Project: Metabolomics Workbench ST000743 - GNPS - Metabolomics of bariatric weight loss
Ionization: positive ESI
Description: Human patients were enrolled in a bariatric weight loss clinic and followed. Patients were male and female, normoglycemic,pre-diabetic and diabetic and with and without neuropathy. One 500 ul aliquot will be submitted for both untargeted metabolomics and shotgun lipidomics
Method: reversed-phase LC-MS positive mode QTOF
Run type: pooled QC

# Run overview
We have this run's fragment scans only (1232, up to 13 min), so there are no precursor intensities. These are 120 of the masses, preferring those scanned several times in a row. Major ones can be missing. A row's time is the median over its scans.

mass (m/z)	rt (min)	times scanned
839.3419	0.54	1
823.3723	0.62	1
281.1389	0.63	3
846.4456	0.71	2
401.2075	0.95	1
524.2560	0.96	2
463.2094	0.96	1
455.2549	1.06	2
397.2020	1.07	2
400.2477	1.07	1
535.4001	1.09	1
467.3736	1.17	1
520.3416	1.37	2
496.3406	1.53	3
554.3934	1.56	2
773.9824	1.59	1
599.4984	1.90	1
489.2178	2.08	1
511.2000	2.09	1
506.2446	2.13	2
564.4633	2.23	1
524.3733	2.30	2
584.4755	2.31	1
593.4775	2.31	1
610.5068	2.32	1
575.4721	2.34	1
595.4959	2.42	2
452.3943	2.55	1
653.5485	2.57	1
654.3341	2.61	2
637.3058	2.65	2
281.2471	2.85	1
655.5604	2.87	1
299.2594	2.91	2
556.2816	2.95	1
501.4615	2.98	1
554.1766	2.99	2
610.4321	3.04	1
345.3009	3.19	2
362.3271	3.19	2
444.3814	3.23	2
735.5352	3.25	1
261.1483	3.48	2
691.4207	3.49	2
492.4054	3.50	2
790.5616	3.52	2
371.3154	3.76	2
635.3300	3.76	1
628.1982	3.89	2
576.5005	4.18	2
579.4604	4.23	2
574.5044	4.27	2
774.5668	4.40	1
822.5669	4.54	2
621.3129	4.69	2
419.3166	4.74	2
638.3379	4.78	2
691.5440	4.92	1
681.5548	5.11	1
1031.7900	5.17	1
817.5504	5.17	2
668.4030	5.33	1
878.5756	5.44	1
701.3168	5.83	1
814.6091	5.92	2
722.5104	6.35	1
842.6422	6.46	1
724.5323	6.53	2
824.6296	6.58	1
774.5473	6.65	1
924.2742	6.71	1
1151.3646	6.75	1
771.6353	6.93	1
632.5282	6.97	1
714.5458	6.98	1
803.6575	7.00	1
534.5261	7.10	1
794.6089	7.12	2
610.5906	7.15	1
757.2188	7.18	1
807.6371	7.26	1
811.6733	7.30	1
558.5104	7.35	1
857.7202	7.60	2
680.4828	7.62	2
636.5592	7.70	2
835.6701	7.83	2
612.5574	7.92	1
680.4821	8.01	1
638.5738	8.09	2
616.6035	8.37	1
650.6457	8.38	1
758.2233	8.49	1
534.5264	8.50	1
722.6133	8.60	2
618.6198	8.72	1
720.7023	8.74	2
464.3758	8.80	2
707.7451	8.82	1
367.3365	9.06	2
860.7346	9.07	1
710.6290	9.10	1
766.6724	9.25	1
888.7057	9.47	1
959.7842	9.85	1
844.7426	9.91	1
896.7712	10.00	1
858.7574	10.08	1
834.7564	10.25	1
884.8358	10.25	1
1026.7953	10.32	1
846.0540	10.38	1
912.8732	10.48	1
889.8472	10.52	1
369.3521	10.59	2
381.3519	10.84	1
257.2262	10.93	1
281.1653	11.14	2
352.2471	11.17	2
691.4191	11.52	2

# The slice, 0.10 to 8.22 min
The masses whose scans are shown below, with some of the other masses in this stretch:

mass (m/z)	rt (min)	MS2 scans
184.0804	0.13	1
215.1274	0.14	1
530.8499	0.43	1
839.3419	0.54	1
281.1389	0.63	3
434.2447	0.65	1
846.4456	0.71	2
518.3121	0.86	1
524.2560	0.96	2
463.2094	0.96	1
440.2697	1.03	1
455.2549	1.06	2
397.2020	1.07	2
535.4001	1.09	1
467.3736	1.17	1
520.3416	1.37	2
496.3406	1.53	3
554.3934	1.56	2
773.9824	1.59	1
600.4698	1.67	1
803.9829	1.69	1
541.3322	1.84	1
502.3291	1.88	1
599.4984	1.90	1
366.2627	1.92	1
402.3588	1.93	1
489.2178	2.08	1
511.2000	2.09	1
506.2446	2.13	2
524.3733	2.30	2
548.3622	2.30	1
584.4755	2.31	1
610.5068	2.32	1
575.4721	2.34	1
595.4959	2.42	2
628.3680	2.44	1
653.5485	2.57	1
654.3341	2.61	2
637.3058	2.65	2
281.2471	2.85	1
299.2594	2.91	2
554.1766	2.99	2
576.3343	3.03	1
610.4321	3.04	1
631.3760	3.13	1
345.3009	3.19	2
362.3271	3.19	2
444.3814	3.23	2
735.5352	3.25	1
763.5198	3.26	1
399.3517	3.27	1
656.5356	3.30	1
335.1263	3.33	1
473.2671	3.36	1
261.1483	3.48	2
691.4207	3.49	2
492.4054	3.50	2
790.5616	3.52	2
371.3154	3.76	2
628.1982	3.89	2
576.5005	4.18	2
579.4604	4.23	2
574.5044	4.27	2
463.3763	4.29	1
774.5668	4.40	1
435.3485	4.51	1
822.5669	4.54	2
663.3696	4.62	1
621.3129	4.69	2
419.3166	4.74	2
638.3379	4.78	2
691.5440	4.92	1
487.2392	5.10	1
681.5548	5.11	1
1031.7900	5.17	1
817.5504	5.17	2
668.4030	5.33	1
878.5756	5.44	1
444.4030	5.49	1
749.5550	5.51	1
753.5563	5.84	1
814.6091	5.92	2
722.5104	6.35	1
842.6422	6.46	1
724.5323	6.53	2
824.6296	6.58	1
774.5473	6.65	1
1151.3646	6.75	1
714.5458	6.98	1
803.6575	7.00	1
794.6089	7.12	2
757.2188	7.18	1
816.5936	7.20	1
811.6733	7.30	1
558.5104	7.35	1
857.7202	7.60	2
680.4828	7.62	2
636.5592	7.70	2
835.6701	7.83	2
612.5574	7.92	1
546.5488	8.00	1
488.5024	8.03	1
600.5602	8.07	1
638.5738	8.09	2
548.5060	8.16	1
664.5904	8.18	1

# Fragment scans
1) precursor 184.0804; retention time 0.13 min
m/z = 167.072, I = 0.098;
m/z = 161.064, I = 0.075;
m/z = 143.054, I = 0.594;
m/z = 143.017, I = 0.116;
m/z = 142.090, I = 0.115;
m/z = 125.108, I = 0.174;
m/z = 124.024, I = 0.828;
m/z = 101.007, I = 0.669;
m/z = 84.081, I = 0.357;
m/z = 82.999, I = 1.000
Fragments with one fitting formula: 84.081 C5H10N+. Commonly read as 84.081 (lysine or pipecolate immonium), though other structures fit.

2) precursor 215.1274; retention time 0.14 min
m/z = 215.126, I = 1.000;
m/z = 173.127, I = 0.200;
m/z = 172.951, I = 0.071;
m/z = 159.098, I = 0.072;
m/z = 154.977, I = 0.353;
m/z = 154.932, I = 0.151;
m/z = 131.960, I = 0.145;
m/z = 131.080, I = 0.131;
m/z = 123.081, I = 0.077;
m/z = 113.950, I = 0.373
Fragments with one fitting formula: 123.081 C8H11O+.

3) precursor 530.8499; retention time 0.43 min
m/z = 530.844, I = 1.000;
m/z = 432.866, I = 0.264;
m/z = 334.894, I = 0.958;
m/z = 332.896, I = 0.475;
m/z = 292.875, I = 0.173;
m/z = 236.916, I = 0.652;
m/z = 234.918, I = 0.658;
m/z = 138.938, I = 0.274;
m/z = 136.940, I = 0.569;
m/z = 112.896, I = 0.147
Reads as inorganic or metal-containing ion. Confidence 0.80.

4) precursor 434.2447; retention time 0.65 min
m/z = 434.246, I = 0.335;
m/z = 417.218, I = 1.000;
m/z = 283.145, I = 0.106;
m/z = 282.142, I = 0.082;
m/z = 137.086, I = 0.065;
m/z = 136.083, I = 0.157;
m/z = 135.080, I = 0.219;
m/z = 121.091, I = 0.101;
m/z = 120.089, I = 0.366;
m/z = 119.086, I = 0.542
Losses from the precursor: NH3 to 417.218. Candidate ion formulas, none certain: C26H32N3O3+ 0.87. The first would be C26H31N3O3 as [M+H]+. If C26H32N3O3+: fragment formulas: 417.218 C26H29N2O3+, 283.145 C17H19N2O2+, 135.080 C9H11O+, 119.086 C9H11+.

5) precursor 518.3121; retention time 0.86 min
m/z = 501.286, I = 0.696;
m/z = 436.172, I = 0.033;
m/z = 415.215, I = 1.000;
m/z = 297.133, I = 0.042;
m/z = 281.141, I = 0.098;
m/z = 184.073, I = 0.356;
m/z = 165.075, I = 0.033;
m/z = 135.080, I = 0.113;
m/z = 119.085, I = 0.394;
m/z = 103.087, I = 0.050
Losses from the precursor: NH3 to 501.286. Candidate ion formulas, none certain: C29H44NO7+ 0.66; C30H40N5O3+ 0.10. The first would be C29H40O7 as [M+NH4]+. If C29H44NO7+: assigned product ions: 501.286 C29H41O7+, 297.133 C15H21O6+, 135.080 C9H11O+, 119.085 C9H11+.

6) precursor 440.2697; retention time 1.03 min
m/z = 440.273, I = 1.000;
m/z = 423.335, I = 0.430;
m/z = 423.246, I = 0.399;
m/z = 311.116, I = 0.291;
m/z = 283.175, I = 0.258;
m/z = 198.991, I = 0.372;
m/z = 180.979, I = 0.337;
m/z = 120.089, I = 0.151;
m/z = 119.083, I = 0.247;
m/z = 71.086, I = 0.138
Fragments with one fitting formula: 71.086 C5H11+.

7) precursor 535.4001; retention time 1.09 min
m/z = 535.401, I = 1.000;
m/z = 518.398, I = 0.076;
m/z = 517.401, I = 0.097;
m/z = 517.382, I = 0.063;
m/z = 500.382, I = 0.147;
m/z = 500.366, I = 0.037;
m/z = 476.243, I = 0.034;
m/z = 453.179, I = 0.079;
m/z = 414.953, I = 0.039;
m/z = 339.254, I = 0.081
No confident match or formula.

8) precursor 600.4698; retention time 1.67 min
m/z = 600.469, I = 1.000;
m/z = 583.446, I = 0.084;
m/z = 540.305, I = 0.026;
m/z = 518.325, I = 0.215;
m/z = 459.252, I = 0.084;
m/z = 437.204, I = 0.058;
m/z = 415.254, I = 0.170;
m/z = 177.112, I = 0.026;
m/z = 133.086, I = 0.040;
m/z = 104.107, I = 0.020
The ion is C30H66NO10+.

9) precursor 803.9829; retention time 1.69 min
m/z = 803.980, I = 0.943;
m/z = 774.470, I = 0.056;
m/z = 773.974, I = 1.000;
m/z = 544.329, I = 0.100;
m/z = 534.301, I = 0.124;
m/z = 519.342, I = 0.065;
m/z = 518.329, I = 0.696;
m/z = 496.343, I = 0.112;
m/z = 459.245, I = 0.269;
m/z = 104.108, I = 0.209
Losses from the precursor: CH2O to 773.974. Fragments with one fitting formula: 104.108 C5H14NO+. Commonly read as 104.108 (choline), though other structures fit.

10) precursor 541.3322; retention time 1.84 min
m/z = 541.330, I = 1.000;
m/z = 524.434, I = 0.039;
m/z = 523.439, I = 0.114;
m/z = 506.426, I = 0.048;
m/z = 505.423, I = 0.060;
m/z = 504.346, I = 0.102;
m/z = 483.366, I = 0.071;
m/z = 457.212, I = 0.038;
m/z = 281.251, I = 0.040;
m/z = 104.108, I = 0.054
Fragments with one fitting formula: 104.108 C5H14NO+. Commonly read as 104.108 (choline), though other structures fit.

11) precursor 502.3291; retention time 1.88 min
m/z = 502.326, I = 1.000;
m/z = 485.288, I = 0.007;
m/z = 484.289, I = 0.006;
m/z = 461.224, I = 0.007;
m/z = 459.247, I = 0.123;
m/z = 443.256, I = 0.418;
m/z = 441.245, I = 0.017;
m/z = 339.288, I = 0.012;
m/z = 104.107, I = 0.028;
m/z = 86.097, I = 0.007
Likely the lipid LPC O-16:1 (C24H50NO6P, [M+Na]+). Confidence 0.83.
Peak formulas, by exact mass: 104.107: C5H14NO+; 443.256: C21H41NaO6P+ (loss of C3H9N); 502.326: C24H50NNaO6P+ precursor

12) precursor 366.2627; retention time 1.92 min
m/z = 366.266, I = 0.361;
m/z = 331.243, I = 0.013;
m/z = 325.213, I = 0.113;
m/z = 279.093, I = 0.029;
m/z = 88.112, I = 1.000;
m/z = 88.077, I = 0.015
Tentative composition C21H36NO4+. Confidence 0.85.
Peak formulas, by exact mass: 88.112: C5H14N+; 366.266: C21H36NO4+ precursor

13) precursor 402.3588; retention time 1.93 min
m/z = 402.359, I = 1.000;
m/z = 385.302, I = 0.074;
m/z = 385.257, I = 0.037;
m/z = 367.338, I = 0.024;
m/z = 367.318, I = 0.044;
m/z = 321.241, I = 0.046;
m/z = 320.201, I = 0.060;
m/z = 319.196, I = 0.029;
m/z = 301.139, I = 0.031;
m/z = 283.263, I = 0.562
Tentative composition C23H48NO4+. Confidence 0.54.
Peak formulas, by exact mass: 283.263: C18H35O2+; 402.359: C23H48NO4+ precursor

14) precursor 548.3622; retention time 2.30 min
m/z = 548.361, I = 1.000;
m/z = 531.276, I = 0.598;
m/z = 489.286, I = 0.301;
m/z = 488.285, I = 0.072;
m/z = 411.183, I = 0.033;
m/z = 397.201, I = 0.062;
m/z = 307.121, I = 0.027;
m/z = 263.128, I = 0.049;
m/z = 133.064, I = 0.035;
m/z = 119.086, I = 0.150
Losses from the precursor: C3H9N to 489.286. Fragments with one fitting formula: 119.086 C9H11+.

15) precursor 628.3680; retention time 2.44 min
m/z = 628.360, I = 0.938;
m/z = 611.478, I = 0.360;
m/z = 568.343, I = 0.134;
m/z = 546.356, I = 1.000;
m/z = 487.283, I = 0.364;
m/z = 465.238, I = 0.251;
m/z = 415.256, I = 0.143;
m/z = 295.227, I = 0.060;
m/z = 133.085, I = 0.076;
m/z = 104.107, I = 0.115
Losses from the precursor: C2H4O2 to 568.343. Fragments with one fitting formula: 104.107 C5H14NO+.

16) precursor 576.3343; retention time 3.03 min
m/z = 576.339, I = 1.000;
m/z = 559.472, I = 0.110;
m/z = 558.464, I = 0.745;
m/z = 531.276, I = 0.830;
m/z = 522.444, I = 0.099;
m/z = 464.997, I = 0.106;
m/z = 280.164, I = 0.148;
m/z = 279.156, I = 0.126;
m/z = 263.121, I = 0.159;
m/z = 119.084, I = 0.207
Losses from the precursor: C2H7N to 531.276.

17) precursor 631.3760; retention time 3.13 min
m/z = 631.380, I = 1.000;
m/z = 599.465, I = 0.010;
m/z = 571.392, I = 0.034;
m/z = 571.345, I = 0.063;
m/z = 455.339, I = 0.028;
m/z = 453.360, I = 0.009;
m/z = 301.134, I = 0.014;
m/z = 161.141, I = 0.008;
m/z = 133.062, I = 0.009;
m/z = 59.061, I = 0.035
Losses from the precursor: C6H8O6 to 455.339. Fragments with one fitting formula: 59.061 C2H7N2+.

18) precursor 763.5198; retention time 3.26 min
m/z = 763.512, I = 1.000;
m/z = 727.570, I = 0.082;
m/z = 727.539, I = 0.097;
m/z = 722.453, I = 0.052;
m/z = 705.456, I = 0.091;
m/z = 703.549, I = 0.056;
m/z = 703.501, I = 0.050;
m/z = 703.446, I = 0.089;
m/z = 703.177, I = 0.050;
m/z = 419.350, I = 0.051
Losses from the precursor: HCl to 727.539.

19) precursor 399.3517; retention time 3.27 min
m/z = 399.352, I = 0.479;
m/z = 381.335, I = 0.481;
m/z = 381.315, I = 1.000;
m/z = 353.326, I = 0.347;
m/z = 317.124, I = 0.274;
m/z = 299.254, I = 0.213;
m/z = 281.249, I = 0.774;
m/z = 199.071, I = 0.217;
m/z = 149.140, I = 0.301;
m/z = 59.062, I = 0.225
Fragments with one fitting formula: 149.140 C5H17N4O+.

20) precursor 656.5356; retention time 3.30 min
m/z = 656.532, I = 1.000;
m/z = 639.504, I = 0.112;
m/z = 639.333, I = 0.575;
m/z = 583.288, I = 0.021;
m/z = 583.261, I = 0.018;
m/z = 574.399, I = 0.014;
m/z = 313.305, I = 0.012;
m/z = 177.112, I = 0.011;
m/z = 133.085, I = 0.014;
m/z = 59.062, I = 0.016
Tentative composition C34H74NO10+. This scan alone may not settle the call.

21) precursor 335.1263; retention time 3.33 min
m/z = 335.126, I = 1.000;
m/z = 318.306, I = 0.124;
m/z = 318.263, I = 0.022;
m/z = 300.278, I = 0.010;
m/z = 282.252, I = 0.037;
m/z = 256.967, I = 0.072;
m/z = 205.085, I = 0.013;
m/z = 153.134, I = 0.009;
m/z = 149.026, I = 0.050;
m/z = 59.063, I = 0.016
The ion is C19H20NaO4+. Another ion of the same compound would help confirm this.

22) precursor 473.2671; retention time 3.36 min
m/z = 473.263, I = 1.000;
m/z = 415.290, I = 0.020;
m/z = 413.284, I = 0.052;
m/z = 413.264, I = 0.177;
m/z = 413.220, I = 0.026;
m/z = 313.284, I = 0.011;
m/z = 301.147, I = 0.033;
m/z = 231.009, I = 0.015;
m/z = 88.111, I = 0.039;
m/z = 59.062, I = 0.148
Fragments with one fitting formula: 88.111 C5H14N+.

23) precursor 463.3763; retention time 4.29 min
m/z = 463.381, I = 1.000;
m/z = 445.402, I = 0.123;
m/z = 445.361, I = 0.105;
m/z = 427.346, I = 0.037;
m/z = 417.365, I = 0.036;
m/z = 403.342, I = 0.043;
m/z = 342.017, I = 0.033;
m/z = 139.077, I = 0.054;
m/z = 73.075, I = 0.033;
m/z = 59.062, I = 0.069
Fragments with one fitting formula: 73.075 C3H9N2+.

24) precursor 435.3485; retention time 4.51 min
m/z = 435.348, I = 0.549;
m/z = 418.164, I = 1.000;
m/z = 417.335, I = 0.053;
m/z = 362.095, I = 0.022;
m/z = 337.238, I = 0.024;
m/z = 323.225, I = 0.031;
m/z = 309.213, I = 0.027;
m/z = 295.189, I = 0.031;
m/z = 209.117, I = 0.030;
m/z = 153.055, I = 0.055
Tentative composition C27H47O4+. This scan alone may not settle the call. Some main peaks are unassigned, so the spectrum may be mixed.

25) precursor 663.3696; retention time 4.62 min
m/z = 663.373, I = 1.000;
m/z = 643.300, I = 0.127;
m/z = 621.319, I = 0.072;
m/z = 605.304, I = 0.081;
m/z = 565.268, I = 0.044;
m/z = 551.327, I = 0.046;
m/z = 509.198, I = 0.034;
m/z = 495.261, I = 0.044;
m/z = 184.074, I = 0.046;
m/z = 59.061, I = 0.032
Losses from the precursor: C3H6 to 621.319. Fragments with one fitting formula: 59.061 C2H7N2+.

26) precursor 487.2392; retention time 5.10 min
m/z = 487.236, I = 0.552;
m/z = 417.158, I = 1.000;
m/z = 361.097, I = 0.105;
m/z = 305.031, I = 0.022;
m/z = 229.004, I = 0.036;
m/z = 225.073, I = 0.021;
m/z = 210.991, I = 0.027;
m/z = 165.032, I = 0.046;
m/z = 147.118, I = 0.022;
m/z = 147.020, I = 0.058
Ion C24H41O6P2+, likely [M+H]+ of C24H40O6P2; structure open. Confidence 0.78.
Peak formulas, by exact mass: 147.020: C5H8O3P+; 361.097: C15H23O6P2+; 417.158: C19H31O6P2+ (loss of C5H10); 487.236: C24H41O6P2+ precursor
Chance of each structure for C24H40O6P2 [M+H]+: 0.20 CC(C)(C)COP1OCC2(CO1)COP(Oc1ccc(C(C)(C)C)cc1C(C)(C)C)OC2 (in silico); 0.80 something else

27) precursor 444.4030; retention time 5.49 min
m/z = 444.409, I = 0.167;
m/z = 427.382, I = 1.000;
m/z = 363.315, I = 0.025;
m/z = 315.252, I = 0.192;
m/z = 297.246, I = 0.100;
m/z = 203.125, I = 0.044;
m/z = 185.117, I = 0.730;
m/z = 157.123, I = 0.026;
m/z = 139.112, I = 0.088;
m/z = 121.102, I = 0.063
Tentative composition C26H54NO4+. Another ion of the same compound would help confirm this.

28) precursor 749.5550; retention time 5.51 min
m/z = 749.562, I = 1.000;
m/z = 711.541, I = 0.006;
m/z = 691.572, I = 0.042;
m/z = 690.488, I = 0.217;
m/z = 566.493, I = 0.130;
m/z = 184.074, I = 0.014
The ion is C41H79N2NaO6P+.

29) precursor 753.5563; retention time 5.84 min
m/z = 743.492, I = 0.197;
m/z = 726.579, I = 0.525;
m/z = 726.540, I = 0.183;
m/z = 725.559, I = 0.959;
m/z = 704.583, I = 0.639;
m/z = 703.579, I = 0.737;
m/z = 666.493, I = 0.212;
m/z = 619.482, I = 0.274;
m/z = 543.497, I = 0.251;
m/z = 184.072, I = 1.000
Losses from the precursor: HCN to 726.540, CO to 725.559.

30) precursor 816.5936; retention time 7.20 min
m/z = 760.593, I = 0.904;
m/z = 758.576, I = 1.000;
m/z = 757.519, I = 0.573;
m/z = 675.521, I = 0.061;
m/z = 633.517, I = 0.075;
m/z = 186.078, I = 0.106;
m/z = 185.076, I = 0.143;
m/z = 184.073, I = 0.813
Tentative composition C46H84NNaO7P+.

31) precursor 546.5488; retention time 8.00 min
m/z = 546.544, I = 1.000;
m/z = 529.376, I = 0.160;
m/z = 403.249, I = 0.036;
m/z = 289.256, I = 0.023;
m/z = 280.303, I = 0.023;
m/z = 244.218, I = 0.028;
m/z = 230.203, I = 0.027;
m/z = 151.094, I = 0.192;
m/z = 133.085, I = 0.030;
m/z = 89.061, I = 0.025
No annotation.

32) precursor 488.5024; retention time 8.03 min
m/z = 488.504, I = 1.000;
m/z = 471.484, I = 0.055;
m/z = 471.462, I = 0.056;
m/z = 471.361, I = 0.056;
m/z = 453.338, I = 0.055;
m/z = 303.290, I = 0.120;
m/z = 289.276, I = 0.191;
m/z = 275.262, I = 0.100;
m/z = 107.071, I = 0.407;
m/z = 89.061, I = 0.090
Ion C30H66NO3+, likely [M+NH4]+ of C30H62O3; structure open. Confidence 0.90. Class: Organooxygen compounds.
Peak formulas, by exact mass: 107.071: C4H11O3+; 289.276: C17H37O3+; 303.290: C18H39O3+; 488.504: C30H66NO3+ precursor
Chance of each structure for C30H62O3 [M+NH4]+: 0.22 1-[2-(2-tridecoxyethoxy)ethoxy]tridecane, CCCCCCCCCCCCCOCCOCCOCCCCCCCCCCCCC; 0.09 1-[2-(2-dodecoxyethoxy)ethoxy]tetradecane, CCCCCCCCCCCCCCOCCOCCOCCCCCCCCCCCC; 0.04 CCCCCCCCCCCCCCCCCCCCCCCCCCOCCOCCO (in silico); 0.65 something else

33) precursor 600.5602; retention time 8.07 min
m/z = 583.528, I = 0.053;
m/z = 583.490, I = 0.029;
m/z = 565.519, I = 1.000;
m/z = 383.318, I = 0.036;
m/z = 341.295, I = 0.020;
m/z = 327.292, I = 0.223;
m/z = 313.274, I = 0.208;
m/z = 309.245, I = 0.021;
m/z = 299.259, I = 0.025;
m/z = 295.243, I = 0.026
Precursor ion composition C36H74NO5+; no structure assigned.
Peak formulas, by exact mass: 313.274: C19H37O3+; 327.292: C23H37N+•; 565.519: C36H69O4+ (loss of H2O + NH3); 583.528: C36H71O5+ (loss of NH3)

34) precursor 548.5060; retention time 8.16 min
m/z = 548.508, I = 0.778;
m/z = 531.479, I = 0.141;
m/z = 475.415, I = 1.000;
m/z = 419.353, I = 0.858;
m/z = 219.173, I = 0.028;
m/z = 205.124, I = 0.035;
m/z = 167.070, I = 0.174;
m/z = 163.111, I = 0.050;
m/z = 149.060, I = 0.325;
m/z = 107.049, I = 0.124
The ion is C35H66NO3+. Confidence 1.00. Class: Fatty Acyls.
Peak formulas, by exact mass: 107.049: C7H7O+; 149.060: C9H9O2+; 163.111: C11H15O+; 167.070: C9H11O3+; 419.353: C27H47O3+; 475.415: C31H55O3+ (loss of C4H11N); 531.479: C35H63O3+ (loss of NH3); 548.508: C35H66NO3+ precursor

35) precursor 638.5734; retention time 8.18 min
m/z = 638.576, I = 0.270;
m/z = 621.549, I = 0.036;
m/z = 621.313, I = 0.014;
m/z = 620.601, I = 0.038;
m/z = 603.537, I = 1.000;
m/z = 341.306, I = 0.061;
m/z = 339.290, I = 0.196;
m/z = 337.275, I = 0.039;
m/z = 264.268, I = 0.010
Ion C39H76NO5+, likely [M+NH4]+ of C39H72O5; structure open. Confidence 0.97.
Peak formulas, by exact mass: 339.290: C21H39O3+; 341.306: C21H41O3+; 603.537: C39H71O4+ (loss of H2O + NH3); 638.576: C39H76NO5+ precursor

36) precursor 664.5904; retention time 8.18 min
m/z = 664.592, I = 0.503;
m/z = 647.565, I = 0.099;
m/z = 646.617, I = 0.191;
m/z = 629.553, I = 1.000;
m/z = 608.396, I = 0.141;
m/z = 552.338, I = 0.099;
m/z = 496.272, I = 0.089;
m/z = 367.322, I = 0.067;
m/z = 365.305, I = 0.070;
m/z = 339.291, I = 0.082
Ion C41H78NO5+, likely [M+NH4]+ of C41H74O5; structure open. Confidence 0.99. Class: Glycerolipids.
Peak formulas, by exact mass: 339.291: C21H39O3+; 365.305: C23H41O3+; 367.322: C23H43O3+; 629.553: C41H73O4+ (loss of H2O + NH3); 664.592: C41H78NO5+ precursor

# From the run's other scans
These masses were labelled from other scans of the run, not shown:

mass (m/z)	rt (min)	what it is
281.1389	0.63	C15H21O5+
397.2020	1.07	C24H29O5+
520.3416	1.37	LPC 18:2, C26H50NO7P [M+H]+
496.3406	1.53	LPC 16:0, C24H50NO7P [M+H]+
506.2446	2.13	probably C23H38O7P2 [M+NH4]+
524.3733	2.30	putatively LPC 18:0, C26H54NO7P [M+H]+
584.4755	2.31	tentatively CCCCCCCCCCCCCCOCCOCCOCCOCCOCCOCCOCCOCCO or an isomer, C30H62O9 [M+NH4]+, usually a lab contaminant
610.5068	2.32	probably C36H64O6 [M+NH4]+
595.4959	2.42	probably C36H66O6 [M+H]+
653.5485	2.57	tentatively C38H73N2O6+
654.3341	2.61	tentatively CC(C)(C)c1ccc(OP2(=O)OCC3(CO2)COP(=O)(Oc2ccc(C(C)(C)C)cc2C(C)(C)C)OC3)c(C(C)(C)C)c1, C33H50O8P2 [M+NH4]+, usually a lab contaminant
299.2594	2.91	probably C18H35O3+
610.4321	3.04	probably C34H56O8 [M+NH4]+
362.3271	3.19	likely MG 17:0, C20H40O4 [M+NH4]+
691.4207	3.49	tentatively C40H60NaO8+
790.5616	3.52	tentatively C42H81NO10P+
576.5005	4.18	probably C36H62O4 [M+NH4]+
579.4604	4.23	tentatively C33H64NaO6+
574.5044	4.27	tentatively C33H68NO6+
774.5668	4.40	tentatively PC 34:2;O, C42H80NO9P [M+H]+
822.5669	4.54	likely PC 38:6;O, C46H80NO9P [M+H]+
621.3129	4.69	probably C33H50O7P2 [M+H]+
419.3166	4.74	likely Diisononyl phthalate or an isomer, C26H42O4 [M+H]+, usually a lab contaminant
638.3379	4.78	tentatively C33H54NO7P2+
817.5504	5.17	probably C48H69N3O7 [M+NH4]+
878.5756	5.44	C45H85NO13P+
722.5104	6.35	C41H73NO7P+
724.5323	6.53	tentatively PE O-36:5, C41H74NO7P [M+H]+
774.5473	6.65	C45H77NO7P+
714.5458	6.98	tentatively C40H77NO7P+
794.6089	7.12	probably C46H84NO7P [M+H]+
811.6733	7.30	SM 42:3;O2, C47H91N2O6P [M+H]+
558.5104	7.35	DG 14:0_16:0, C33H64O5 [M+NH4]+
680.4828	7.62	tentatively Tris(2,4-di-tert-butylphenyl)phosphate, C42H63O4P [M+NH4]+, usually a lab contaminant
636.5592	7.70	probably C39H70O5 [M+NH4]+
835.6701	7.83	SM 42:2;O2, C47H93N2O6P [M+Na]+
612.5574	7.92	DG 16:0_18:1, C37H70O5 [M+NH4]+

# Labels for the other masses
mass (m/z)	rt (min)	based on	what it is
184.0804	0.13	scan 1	unknown
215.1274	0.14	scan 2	unknown
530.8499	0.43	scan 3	probably an inorganic or metal-containing ion
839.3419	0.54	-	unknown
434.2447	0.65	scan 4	unknown
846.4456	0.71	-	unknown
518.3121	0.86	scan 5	unknown
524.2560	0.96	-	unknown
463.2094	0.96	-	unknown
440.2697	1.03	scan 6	unknown
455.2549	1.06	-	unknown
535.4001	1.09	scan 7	unknown
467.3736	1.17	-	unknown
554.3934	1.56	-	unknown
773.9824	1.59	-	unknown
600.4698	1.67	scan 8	probably C30H66NO10+
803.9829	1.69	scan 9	unknown
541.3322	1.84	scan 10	unknown
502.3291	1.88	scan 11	likely LPC O-16:1, C24H50NO6P [M+Na]+
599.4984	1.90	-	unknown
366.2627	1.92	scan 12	tentatively C21H36NO4+
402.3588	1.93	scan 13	tentatively C23H48NO4+
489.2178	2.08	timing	probably [M+H]+ of the molecule that gives 506.2446 (C23H38O7P2)
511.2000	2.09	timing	probably [M+Na]+ of the molecule that gives 506.2446 (C23H38O7P2)
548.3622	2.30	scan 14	unknown
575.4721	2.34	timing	probably [M+H-H2O]+ of the molecule that gives 610.5068 (C36H64O6)
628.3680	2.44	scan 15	unknown
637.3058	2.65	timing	probably [M+H]+ of the molecule that gives 654.3341 (C33H50O8P2), usually a lab contaminant
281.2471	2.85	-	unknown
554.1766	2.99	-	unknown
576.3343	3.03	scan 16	unknown
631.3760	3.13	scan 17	unknown
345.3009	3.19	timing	probably [M+H]+ of the molecule that gives 362.3271 (likely MG 17:0)
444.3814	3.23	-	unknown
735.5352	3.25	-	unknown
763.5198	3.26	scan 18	unknown
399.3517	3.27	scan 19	unknown
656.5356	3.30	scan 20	tentatively C34H74NO10+
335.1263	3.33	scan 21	probably C19H20NaO4+
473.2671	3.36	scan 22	unknown
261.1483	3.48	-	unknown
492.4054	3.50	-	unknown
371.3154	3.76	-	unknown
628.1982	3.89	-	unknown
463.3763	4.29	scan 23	unknown
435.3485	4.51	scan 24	tentatively C27H47O4+ (the spectrum may be mixed)
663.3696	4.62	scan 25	unknown
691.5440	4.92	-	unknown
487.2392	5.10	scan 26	probably C24H40O6P2 [M+H]+
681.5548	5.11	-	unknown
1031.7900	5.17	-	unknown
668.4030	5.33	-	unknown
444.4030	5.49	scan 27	tentatively C26H54NO4+
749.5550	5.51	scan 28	probably C41H79N2NaO6P+
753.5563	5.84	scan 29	unknown
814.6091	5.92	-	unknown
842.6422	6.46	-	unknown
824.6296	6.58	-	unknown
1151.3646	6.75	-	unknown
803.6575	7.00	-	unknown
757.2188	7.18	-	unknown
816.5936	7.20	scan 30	tentatively C46H84NNaO7P+
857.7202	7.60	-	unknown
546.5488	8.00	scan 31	unknown
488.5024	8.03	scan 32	probably C30H62O3 [M+NH4]+
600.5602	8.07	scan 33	C36H74NO5+
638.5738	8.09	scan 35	probably C39H72O5 [M+NH4]+
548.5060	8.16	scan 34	C35H66NO3+
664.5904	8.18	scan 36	probably C41H74O5 [M+NH4]+

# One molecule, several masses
- At 2.13 min, 3 masses probably come from one molecule, C23H38O7P2: 506.2446 [M+NH4]+, 489.2178 [M+H]+ and 511.2000 [M+Na]+.
- At 2.32 min, 2 masses probably come from one molecule, C36H64O6: 610.5068 [M+NH4]+ and 575.4721 [M+H-H2O]+.
- At 2.61 min, 2 masses probably come from one molecule, tentatively CC(C)(C)c1ccc(OP2(=O)OCC3(CO2)COP(=O)(Oc2ccc(C(C)(C)C)cc2C(C)(C)C)OC3)c(C(C)(C)C)c1 (C33H50O8P2), usually a lab contaminant: 654.3341 [M+NH4]+ and 637.3058 [M+H]+.
- At 3.19 min, 2 masses probably come from one molecule, likely MG 17:0 (C20H40O4): 362.3271 [M+NH4]+ and 345.3009 [M+H]+.